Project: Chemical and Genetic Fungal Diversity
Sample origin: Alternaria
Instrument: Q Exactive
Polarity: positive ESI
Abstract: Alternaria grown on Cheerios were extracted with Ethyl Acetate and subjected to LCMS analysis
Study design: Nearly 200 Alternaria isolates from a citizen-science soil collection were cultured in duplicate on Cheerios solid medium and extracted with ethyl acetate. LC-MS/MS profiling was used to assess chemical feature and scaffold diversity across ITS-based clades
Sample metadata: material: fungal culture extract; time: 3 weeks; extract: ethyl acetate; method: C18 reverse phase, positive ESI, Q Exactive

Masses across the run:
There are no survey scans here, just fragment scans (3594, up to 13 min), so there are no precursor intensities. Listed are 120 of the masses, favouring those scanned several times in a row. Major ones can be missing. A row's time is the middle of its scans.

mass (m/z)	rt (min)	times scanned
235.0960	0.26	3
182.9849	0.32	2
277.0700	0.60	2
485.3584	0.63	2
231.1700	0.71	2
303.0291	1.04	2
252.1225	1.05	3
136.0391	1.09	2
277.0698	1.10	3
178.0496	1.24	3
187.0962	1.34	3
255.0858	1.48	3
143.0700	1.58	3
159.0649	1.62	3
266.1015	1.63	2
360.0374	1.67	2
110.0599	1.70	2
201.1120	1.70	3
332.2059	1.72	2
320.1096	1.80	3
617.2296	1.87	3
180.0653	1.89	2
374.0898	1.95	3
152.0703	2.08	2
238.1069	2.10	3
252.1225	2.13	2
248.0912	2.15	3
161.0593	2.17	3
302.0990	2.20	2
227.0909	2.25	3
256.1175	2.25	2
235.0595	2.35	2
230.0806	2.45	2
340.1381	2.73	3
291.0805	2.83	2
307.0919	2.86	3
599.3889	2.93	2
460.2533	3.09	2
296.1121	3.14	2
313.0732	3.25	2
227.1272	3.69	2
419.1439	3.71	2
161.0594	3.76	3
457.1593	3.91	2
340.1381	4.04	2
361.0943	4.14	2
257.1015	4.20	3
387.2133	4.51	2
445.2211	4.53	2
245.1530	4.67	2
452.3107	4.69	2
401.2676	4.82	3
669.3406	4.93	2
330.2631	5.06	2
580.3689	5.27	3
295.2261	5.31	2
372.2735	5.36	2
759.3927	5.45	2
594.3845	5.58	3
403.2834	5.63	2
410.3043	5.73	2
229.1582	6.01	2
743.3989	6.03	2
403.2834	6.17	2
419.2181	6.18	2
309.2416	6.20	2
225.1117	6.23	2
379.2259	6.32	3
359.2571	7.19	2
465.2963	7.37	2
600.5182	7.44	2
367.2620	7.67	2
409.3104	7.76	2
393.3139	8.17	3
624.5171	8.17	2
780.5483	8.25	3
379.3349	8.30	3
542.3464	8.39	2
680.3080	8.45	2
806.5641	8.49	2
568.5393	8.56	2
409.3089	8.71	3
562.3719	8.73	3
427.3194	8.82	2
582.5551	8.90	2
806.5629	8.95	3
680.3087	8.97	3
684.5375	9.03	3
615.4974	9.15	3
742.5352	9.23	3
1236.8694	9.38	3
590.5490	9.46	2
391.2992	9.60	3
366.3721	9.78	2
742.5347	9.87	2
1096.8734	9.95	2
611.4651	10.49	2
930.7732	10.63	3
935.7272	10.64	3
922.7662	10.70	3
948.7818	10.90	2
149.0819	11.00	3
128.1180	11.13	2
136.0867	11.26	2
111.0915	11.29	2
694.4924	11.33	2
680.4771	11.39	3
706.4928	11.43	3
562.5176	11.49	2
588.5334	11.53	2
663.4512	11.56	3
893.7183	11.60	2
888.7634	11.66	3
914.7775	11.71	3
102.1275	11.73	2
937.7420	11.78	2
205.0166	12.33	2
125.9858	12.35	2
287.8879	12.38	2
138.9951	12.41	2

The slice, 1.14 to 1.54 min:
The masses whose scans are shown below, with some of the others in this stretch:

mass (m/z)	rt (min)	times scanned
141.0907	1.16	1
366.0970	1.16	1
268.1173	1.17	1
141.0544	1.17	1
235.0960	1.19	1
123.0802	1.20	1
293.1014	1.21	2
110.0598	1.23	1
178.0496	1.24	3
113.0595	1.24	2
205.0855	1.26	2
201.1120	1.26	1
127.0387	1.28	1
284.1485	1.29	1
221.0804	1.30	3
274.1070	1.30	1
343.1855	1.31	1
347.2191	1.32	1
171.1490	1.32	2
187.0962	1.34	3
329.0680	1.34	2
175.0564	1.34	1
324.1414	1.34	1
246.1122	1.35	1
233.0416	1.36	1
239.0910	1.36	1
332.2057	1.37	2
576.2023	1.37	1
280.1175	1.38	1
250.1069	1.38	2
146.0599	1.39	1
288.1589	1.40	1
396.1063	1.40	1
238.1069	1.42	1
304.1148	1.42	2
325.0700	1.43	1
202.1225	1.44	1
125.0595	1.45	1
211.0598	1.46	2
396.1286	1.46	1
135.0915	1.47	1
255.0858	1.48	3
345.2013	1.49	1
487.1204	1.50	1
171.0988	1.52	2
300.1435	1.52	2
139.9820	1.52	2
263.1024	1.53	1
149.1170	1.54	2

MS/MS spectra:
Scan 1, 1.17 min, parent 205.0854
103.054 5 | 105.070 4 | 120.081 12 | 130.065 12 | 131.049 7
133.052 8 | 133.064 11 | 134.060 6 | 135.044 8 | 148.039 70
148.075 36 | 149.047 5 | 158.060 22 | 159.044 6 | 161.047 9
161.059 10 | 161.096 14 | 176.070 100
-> Losses from the precursor: CO2 to 161.096. Fragments with one fitting formula: 130.065 C9H8N+. No confident formula. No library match.

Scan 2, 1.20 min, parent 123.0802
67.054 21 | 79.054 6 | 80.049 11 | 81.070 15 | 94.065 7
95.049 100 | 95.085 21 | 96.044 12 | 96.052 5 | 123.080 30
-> Composition C8H11O+; not identified further.
Peaks:
- 67.054: C5H7+ (C3H4O lost)
- 79.054: C6H7+ (C2H4O lost)
- 81.070: C6H9+ (C2H2O lost)
- 95.049: C6H7O+ (C2H4 lost)
- 95.085: C7H11+ (CO lost)
- 123.080: C8H11O+ precursor

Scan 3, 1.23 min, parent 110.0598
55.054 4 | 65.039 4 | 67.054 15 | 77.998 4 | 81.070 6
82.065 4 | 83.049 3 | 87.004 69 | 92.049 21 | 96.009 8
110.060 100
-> Likely formula C6H7NO ([M+H]+, ion C6H8NO+).

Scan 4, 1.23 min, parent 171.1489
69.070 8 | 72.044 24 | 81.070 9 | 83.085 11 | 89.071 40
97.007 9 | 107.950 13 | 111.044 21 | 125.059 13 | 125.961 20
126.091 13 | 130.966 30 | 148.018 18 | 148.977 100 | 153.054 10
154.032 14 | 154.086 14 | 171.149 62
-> Ion formula probably C9H19N2O+. Some main peaks are unassigned, so the spectrum may be mixed.

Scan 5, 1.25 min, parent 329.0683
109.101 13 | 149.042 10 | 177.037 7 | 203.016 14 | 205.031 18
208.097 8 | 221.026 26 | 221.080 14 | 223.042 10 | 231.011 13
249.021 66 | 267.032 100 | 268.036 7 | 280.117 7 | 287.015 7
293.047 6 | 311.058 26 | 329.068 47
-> Level 4: C14H17O7S+.
Peaks:
- 109.101: C8H13+
- 149.042: C9H9S+ (C5H8O7 lost)
- 177.037: C10H9OS+ (C4H8O6 lost)
- 203.016: C11H7O2S+
- 205.031: C11H9O2S+ (C3H8O5 lost)
- 221.026: C11H9O3S+ (C3H8O4 lost)
- 221.080: C12H13O4+ (C2H4O3S lost)
- 223.042: C11H11O3S+ (C3H6O4 lost)
- 231.011: C12H7O3S+
- 249.021: C12H9O4S+
- 267.032: C12H11O5S+ (C2H6O2 lost)
- 293.047: C14H13O5S+ (2 H2O lost)
- 311.058: C14H15O6S+ (H2O lost)
- 329.068: C14H17O7S+ precursor

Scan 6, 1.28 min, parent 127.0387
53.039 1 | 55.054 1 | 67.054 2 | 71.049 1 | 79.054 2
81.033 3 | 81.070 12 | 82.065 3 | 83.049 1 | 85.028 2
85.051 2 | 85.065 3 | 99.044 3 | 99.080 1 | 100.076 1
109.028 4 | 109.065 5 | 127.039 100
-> Composition C6H7O3+; not identified further.

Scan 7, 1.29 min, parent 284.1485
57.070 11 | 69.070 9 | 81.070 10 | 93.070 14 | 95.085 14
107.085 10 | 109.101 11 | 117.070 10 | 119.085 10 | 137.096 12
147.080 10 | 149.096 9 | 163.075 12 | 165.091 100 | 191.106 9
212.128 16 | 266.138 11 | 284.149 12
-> Composition C14H22NO5+; not identified further.
Peaks:
- 57.070: C4H9+
- 69.070: C5H9+
- 81.070: C6H9+
- 93.070: C7H9+ (C7H13NO5 lost)
- 95.085: C7H11+ (C7H11NO5 lost)
- 107.085: C8H11+ (C6H11NO5 lost)
- 109.101: C8H13+ (C6H9NO5 lost)
- 117.070: C9H9+ (C5H13NO5 lost)
- 119.085: C9H11+ (C5H11NO5 lost)
- 137.096: C9H13O+ (C5H9NO4 lost)
- 147.080: C10H11O+ (C4H11NO4 lost)
- 149.096: C10H13O+ (C4H9NO4 lost)
- 163.075: C10H11O2+ (C4H11NO3 lost)
- 165.091: C10H13O2+ (C4H9NO3 lost)
- 191.106: C12H15O2+ (C2H7NO3 lost)
- 212.128: C11H18NO3+ (C3H4O2 lost)
- 266.138: C14H20NO4+ (H2O lost)
- 284.149: C14H22NO5+ precursor

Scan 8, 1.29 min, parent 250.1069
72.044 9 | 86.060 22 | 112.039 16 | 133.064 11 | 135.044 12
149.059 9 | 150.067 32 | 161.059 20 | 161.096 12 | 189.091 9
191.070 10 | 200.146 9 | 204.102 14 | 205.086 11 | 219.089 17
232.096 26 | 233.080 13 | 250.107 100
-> Composition C13H16NO4+; not identified further.
Peaks:
- 72.044: C3H6NO+ (C10H10O3 lost)
- 86.060: C4H8NO+ (C9H8O3 lost)
- 112.039: C5H6NO2+ (C8H10O2 lost)
- 133.064: C9H9O+ (C4H7NO3 lost)
- 135.044: C8H7O2+ (C5H9NO2 lost)
- 149.059: C9H9O2+ (C4H7NO2 lost)
- 150.067: C9H10O2+•
- 161.059: C10H9O2+ (C3H7NO2 lost)
- 161.096: C11H13O+ (C2H3NO3 lost)
- 189.091: C12H13O2+ (CH3NO2 lost)
- 191.070: C11H11O3+ (C2H5NO lost)
- 204.102: C12H14NO2+ (CH2O2 lost)
- 205.086: C12H13O3+ (CH3NO lost)
- 219.089: C12H13NO3+•
- 232.096: C13H14NO3+ (H2O lost)
- 233.080: C13H13O4+ (NH3 lost)
- 250.107: C13H16NO4+ precursor

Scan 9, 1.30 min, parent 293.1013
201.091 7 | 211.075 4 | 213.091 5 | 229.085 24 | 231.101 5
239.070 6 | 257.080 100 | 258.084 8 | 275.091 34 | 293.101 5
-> [M+H]+, C15H16O6, COc1cc(O)c2c(c1)C1=CC(O)C(O)CC1(C)OC2=O, Altenuene [level 2]. Class: Organoheterocyclic compounds / Benzopyrans.
Peaks:
- 201.091: C13H13O2+ (C2H4O4 lost)
- 211.075: C14H11O2+
- 213.091: C14H13O2+ (CH4O4 lost)
- 229.085: C14H13O3+ (CH2O2 + H2O lost)
- 231.101: C14H15O3+ (CH2O3 lost)
- 239.070: C15H11O3+ (3 H2O lost)
- 257.080: C15H13O4+ (2 H2O lost)
- 275.091: C15H15O5+ (H2O lost)
- 293.101: C15H17O6+ precursor

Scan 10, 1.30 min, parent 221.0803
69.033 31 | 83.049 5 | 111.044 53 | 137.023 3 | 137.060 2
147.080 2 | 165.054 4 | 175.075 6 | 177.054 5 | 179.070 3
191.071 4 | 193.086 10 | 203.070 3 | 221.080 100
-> Composition C12H13O4+; not identified further.
Peaks:
- 69.033: C4H5O+ (C8H8O3 lost)
- 83.049: C5H7O+ (C7H6O3 lost)
- 111.044: C6H7O2+ (C6H6O2 lost)
- 137.023: C7H5O3+ (C5H8O lost)
- 137.060: C8H9O2+ (C4H4O2 lost)
- 147.080: C10H11O+ (C2H2O3 lost)
- 165.054: C9H9O3+ (C3H4O lost)
- 175.075: C11H11O2+ (CH2O2 lost)
- 177.054: C10H9O3+ (C2H4O lost)
- 179.070: C10H11O3+ (C2H2O lost)
- 191.071: C11H11O3+ (CH2O lost)
- 193.086: C11H13O3+ (CO lost)
- 203.070: C12H11O3+ (H2O lost)
- 221.080: C12H13O4+ precursor

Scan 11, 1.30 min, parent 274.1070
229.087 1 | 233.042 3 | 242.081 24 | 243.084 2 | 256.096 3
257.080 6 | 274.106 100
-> Composition C15H16NO4+; not identified further.
Peaks:
- 242.081: C14H12NO3+ (CH4O lost)
- 256.096: C15H14NO3+ (H2O lost)
- 257.080: C15H13O4+ (NH3 lost)
- 274.106: C15H16NO4+ precursor

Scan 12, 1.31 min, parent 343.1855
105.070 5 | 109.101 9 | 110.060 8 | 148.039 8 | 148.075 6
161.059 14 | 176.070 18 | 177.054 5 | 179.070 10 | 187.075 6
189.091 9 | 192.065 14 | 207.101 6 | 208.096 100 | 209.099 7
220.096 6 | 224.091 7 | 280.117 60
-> Likely formula C16H23NO6 ([M+NH4]+, ion C16H27N2O6+).
Peaks:
- 105.070: C8H9+
- 109.101: C8H13+
- 110.060: C6H8NO+
- 148.039: C8H6NO2+
- 148.075: C9H10NO+ (C7H17NO5 lost)
- 161.059: C10H9O2+
- 176.070: C10H10NO2+
- 177.054: C10H9O3+
- 179.070: C10H11O3+ (C6H16N2O3 lost)
- 187.075: C12H11O2+
- 207.101: C12H15O3+ (C4H12N2O3 lost)
- 208.096: C11H14NO3+ (C5H13NO3 lost)
- 224.091: C11H14NO4+ (C5H13NO2 lost)
- 280.117: C14H18NO5+

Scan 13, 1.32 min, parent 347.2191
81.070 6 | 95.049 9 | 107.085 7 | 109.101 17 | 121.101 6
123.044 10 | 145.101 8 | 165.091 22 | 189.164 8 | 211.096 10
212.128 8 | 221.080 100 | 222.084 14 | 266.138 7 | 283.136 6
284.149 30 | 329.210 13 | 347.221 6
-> Fragments with one fitting formula: 145.101 C11H13+, 123.044 C7H7O2+, 121.101 C9H13+, 109.101 C8H13+, 107.085 C8H11+, 95.049 C6H7O+, 81.070 C6H9+. No confident formula. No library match.

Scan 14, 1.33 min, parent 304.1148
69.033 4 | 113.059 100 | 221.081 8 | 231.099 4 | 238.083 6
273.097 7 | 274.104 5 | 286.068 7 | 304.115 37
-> Likely formula C14H19NO5 ([M+Na]+, ion C14H19NNaO5+).
Peaks:
- 69.033: C4H5O+
- 113.059: C6H9O2+ (C8H10NNaO3 lost)
- 221.081: C12H13O4+ (C2H6NNaO lost)
- 231.099: C12H16NaO3+ (C2H3NO2 lost)
- 274.104: C13H17NNaO4+ (CH2O lost)
- 304.115: C14H19NNaO5+ precursor

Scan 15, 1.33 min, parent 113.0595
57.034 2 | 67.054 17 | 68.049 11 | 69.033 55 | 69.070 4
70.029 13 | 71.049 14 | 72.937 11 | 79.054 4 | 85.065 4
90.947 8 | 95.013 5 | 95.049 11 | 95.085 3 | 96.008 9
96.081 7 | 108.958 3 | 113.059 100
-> Composition C6H9O2+; not identified further.
Structure candidates for C6H10O3 [M+H-H2O]+, most likely first:
- (Hydroxyethyl)methacrylate, C=C(C)C(=O)OCCO, p=14%
- none of these, p=86%
Peaks:
- 57.034: C3H5O+ (C3H4O lost)
- 67.054: C5H7+ (CH2O2 lost)
- 69.033: C4H5O+ (C2H4O lost)
- 69.070: C5H9+ (CO2 lost)
- 71.049: C4H7O+ (C2H2O lost)
- 85.065: C5H9O+ (CO lost)
- 95.049: C6H7O+ (H2O lost)
- 113.059: C6H9O2+ precursor

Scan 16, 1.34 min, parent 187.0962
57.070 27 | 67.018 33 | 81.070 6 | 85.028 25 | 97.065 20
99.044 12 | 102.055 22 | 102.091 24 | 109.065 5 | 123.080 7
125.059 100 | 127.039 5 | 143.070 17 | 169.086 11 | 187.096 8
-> Likely formula C9H14O4 ([M+H]+, ion C9H15O4+).
Peaks:
- 57.070: C4H9+ (C5H6O4 lost)
- 67.018: C4H3O+ (C5H12O3 lost)
- 81.070: C6H9+ (C3H6O4 lost)
- 85.028: C4H5O2+ (C5H10O2 lost)
- 97.065: C6H9O+ (C3H6O3 lost)
- 99.044: C5H7O2+ (C4H8O2 lost)
- 109.065: C7H9O+ (C2H6O3 lost)
- 123.080: C8H11O+ (CH2O2 + H2O lost)
- 125.059: C7H9O2+ (C2H6O2 lost)
- 127.039: C6H7O3+ (C3H8O lost)
- 143.070: C7H11O3+ (C2H4O lost)
- 169.086: C9H13O3+ (H2O lost)
- 187.096: C9H15O4+ precursor

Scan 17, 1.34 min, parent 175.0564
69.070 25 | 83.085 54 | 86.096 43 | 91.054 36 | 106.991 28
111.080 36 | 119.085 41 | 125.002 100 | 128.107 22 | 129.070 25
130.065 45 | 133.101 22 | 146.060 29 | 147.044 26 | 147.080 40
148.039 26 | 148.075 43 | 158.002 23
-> Fragments with one fitting formula: 129.070 C10H9+, 91.054 C7H7+. Commonly read as 91.054 (benzyl or tropylium), though other structures fit. No confident formula. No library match.

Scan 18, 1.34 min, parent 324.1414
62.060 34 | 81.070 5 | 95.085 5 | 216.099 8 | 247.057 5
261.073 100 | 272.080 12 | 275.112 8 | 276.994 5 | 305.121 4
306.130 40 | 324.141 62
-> Ion formula probably C14H23NNaO6+. This spectrum alone may not be enough to confirm it.
Peaks:
- 62.060: C2H8NO+
- 81.070: C6H9+
- 95.085: C7H11+
- 216.099: C11H15NNaO2+ (C3H8O4 lost)
- 306.130: C14H21NNaO5+ (H2O lost)
- 324.141: C14H23NNaO6+ precursor

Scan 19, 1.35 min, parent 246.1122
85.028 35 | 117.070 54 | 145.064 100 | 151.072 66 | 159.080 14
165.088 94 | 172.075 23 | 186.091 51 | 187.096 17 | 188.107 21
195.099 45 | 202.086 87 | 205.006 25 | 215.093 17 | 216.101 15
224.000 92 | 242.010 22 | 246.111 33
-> Ion formula probably C14H16NO3+.
Peaks:
- 85.028: C4H5O2+ (C10H11NO lost)
- 117.070: C9H9+ (C5H7NO3 lost)
- 145.064: C10H9O+ (C4H7NO2 lost)
- 159.080: C11H11O+ (C3H5NO2 lost)
- 172.075: C11H10NO+ (C3H6O2 lost)
- 186.091: C12H12NO+ (C2H4O2 lost)
- 188.107: C12H14NO+ (C2H2O2 lost)
- 202.086: C12H12NO2+ (C2H4O lost)
- 215.093: C13H13NO2+•
- 216.101: C13H14NO2+ (CH2O lost)
- 246.111: C14H16NO3+ precursor

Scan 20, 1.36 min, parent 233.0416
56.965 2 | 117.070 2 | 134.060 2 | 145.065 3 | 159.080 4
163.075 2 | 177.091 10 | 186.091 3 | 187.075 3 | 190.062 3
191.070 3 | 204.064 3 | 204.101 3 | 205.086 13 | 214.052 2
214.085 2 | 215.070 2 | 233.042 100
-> Ion formula probably C10H10NaO5+. This ion alone may not settle the call.

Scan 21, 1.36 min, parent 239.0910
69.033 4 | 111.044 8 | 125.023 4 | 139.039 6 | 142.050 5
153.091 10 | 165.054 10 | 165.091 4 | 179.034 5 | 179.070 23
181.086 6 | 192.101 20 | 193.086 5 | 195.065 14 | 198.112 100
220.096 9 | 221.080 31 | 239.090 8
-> Likely formula C12H14O5 ([M+H]+, ion C12H15O5+).

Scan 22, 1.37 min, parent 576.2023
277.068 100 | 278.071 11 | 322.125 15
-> Ranked ion formulas (unconfirmed): C26H35NNaO12+ 0.23. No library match.

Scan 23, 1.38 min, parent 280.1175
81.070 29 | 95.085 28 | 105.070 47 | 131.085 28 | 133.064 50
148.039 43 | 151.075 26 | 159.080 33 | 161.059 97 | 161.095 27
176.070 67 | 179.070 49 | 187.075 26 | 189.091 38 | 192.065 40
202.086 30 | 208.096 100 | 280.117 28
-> Composition C14H18NO5+; not identified further.
Peaks:
- 81.070: C6H9+ (C8H9NO5 lost)
- 95.085: C7H11+ (C7H7NO5 lost)
- 105.070: C8H9+ (C6H9NO5 lost)
- 131.085: C10H11+ (C4H7NO5 lost)
- 133.064: C9H9O+ (C5H9NO4 lost)
- 148.039: C8H6NO2+ (C6H12O3 lost)
- 151.075: C9H11O2+ (C5H7NO3 lost)
- 159.080: C11H11O+ (C3H7NO4 lost)
- 161.059: C10H9O2+ (C4H9NO3 lost)
- 161.095: C11H13O+ (C3H5NO4 lost)
- 176.070: C10H10NO2+ (C4H8O3 lost)
- 179.070: C10H11O3+ (C4H7NO2 lost)
- 187.075: C12H11O2+ (C2H7NO3 lost)
- 189.091: C12H13O2+ (C2H5NO3 lost)
- 192.065: C10H10NO3+ (C4H8O2 lost)
- 202.086: C12H12NO2+ (C2H6O3 lost)
- 208.096: C11H14NO3+ (C3H4O2 lost)
- 280.117: C14H18NO5+ precursor

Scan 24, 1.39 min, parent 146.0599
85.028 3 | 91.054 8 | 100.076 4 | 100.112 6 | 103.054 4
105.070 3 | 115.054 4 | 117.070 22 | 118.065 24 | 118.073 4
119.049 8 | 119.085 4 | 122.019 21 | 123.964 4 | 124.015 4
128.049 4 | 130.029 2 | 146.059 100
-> Ion formula probably C9H8NO+.

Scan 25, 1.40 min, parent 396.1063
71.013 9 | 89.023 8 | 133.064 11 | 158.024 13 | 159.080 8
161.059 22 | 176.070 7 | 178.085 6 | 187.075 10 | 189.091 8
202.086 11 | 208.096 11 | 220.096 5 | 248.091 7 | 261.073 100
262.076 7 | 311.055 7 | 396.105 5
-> Fragments with one fitting formula: 89.023 C3H5O3+, 71.013 C3H3O2+. No confident formula. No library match.

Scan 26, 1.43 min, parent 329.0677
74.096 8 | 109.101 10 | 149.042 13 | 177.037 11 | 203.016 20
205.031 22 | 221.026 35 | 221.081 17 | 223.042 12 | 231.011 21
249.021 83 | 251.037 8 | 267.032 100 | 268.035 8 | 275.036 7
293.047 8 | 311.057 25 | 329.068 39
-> Losses from the precursor: H2O to 311.057. Ranked ion formulas (unconfirmed): C14H17O7S+ 0.85. Under C14H17O7S+: assigned ions: 311.057 C14H15O6S+, 293.047 C14H13O5S+, 275.036 C14H11O4S+, 267.032 C12H11O5S+, 251.037 C12H11O4S+, 249.021 C12H9O4S+, 231.011 C12H7O3S+, 223.042 C11H11O3S+, 221.081 C12H13O4+, 221.026 C11H9O3S+, 205.031 C11H9O2S+, 203.016 C11H7O2S+, 177.037 C10H9OS+, 149.042 C9H9S+, 109.101 C8H13+. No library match.

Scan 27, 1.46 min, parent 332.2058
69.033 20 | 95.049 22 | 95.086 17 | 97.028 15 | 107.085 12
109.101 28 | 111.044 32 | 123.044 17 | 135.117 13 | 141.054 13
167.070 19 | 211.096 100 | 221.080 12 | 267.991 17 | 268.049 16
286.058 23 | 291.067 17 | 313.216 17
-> Likely formula C16H26O6 ([M+NH4]+, ion C16H30NO6+). A better scan would help confirm this.
Peaks:
- 69.033: C4H5O+
- 95.049: C6H7O+
- 95.086: C7H11+
- 97.028: C5H5O2+
- 107.085: C8H11+
- 109.101: C8H13+
- 111.044: C6H7O2+
- 123.044: C7H7O2+
- 135.117: C10H15+ (C6H15NO6 lost)
- 141.054: C7H9O3+ (C9H21NO3 lost)
- 167.070: C9H11O3+

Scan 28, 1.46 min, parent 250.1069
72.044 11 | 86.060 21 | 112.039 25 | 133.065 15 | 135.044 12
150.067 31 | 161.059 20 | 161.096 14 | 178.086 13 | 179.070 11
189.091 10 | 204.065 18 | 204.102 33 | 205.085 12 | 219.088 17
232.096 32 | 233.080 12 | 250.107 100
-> Composition C13H16NO4+; not identified further.
Peaks:
- 72.044: C3H6NO+ (C10H10O3 lost)
- 86.060: C4H8NO+ (C9H8O3 lost)
- 112.039: C5H6NO2+ (C8H10O2 lost)
- 133.065: C9H9O+ (C4H7NO3 lost)
- 135.044: C8H7O2+ (C5H9NO2 lost)
- 150.067: C9H10O2+•
- 161.059: C10H9O2+ (C3H7NO2 lost)
- 161.096: C11H13O+ (C2H3NO3 lost)
- 178.086: C10H12NO2+ (C3H4O2 lost)
- 179.070: C10H11O3+ (C3H5NO lost)
- 189.091: C12H13O2+ (CH3NO2 lost)
- 204.065: C11H10NO3+ (C2H6O lost)
- 204.102: C12H14NO2+ (CH2O2 lost)
- 205.085: C12H13O3+ (CH3NO lost)
- 219.088: C12H13NO3+•
- 232.096: C13H14NO3+ (H2O lost)
- 233.080: C13H13O4+ (NH3 lost)
- 250.107: C13H16NO4+ precursor

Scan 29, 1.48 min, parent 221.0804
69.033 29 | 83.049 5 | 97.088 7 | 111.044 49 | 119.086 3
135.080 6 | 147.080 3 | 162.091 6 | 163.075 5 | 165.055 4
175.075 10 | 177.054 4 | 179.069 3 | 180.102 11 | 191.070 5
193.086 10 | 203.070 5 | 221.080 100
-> Composition C12H13O4+; not identified further.
Peaks:
- 69.033: C4H5O+ (C8H8O3 lost)
- 83.049: C5H7O+ (C7H6O3 lost)
- 111.044: C6H7O2+ (C6H6O2 lost)
- 119.086: C9H11+ (C3H2O4 lost)
- 135.080: C9H11O+ (C3H2O3 lost)
- 147.080: C10H11O+ (C2H2O3 lost)
- 163.075: C10H11O2+ (C2H2O2 lost)
- 165.055: C9H9O3+ (C3H4O lost)
- 175.075: C11H11O2+ (CH2O2 lost)
- 177.054: C10H9O3+ (C2H4O lost)
- 179.069: C10H11O3+ (C2H2O lost)
- 191.070: C11H11O3+ (CH2O lost)
- 193.086: C11H13O3+ (CO lost)
- 203.070: C12H11O3+ (H2O lost)
- 221.080: C12H13O4+ precursor

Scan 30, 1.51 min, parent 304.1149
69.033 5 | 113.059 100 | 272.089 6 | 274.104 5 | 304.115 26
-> Likely formula C14H19NO5 ([M+Na]+, ion C14H19NNaO5+).
Peaks:
- 69.033: C4H5O+
- 113.059: C6H9O2+ (C8H10NNaO3 lost)
- 272.089: C13H15NNaO4+ (CH4O lost)
- 274.104: C13H17NNaO4+ (CH2O lost)
- 304.115: C14H19NNaO5+ precursor

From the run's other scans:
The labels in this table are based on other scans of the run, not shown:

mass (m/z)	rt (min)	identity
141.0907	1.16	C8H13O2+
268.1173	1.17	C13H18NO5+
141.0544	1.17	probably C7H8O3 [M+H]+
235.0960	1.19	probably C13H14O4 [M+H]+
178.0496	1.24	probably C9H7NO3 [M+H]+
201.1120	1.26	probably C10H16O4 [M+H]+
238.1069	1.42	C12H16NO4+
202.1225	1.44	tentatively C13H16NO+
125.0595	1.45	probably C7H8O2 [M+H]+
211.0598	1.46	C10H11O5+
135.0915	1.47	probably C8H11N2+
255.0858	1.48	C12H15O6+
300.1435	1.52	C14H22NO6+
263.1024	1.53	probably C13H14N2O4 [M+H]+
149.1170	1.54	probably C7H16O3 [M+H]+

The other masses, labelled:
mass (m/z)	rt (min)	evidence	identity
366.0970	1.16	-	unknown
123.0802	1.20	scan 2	C8H11O+
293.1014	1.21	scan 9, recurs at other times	putatively Altenuene, C15H16O6 [M+H]+ (perhaps background, or a peak's tail)
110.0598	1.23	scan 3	probably C6H7NO [M+H]+
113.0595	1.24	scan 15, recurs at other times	C6H9O2+ (perhaps background, or a peak's tail)
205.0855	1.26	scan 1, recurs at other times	unknown (perhaps background, or a peak's tail)
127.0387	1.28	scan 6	probably C6H7O3+
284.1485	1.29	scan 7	C14H22NO5+
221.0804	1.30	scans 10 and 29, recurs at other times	C12H13O4+ (perhaps background, or a peak's tail)
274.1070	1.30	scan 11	C15H16NO4+
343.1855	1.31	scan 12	probably C16H23NO6 [M+NH4]+
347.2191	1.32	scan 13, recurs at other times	unknown (perhaps background, or a peak's tail)
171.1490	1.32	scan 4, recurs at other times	tentatively C9H19N2O+ (the spectrum may be mixed) (perhaps background, or a peak's tail)
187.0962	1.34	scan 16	probably C9H14O4 [M+H]+
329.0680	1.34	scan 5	C14H17O7S+
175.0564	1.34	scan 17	unknown
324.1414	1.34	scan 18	tentatively C14H23NNaO6+
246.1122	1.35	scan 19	tentatively C14H16NO3+
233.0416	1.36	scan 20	tentatively C10H10NaO5+
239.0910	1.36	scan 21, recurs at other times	probably C12H14O5 [M+H]+ (perhaps background, or a peak's tail)
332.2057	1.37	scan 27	probably C16H26O6 [M+NH4]+
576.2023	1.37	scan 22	unknown
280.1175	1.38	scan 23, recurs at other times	C14H18NO5+ (perhaps background, or a peak's tail)
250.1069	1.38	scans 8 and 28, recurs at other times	C13H16NO4+ (perhaps background, or a peak's tail)
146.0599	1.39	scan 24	tentatively C9H8NO+
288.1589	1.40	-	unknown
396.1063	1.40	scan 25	unknown
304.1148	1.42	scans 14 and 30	probably C14H19NO5 [M+Na]+
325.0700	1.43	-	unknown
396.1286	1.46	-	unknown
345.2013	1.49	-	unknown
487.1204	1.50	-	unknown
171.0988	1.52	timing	probably [M+Na]+ of the molecule that gives 149.1170 (C7H16O3)
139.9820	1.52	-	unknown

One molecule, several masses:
- At 1.54 min, 2 masses probably come from one molecule, C7H16O3: 149.1170 [M+H]+ and 171.0988 [M+Na]+.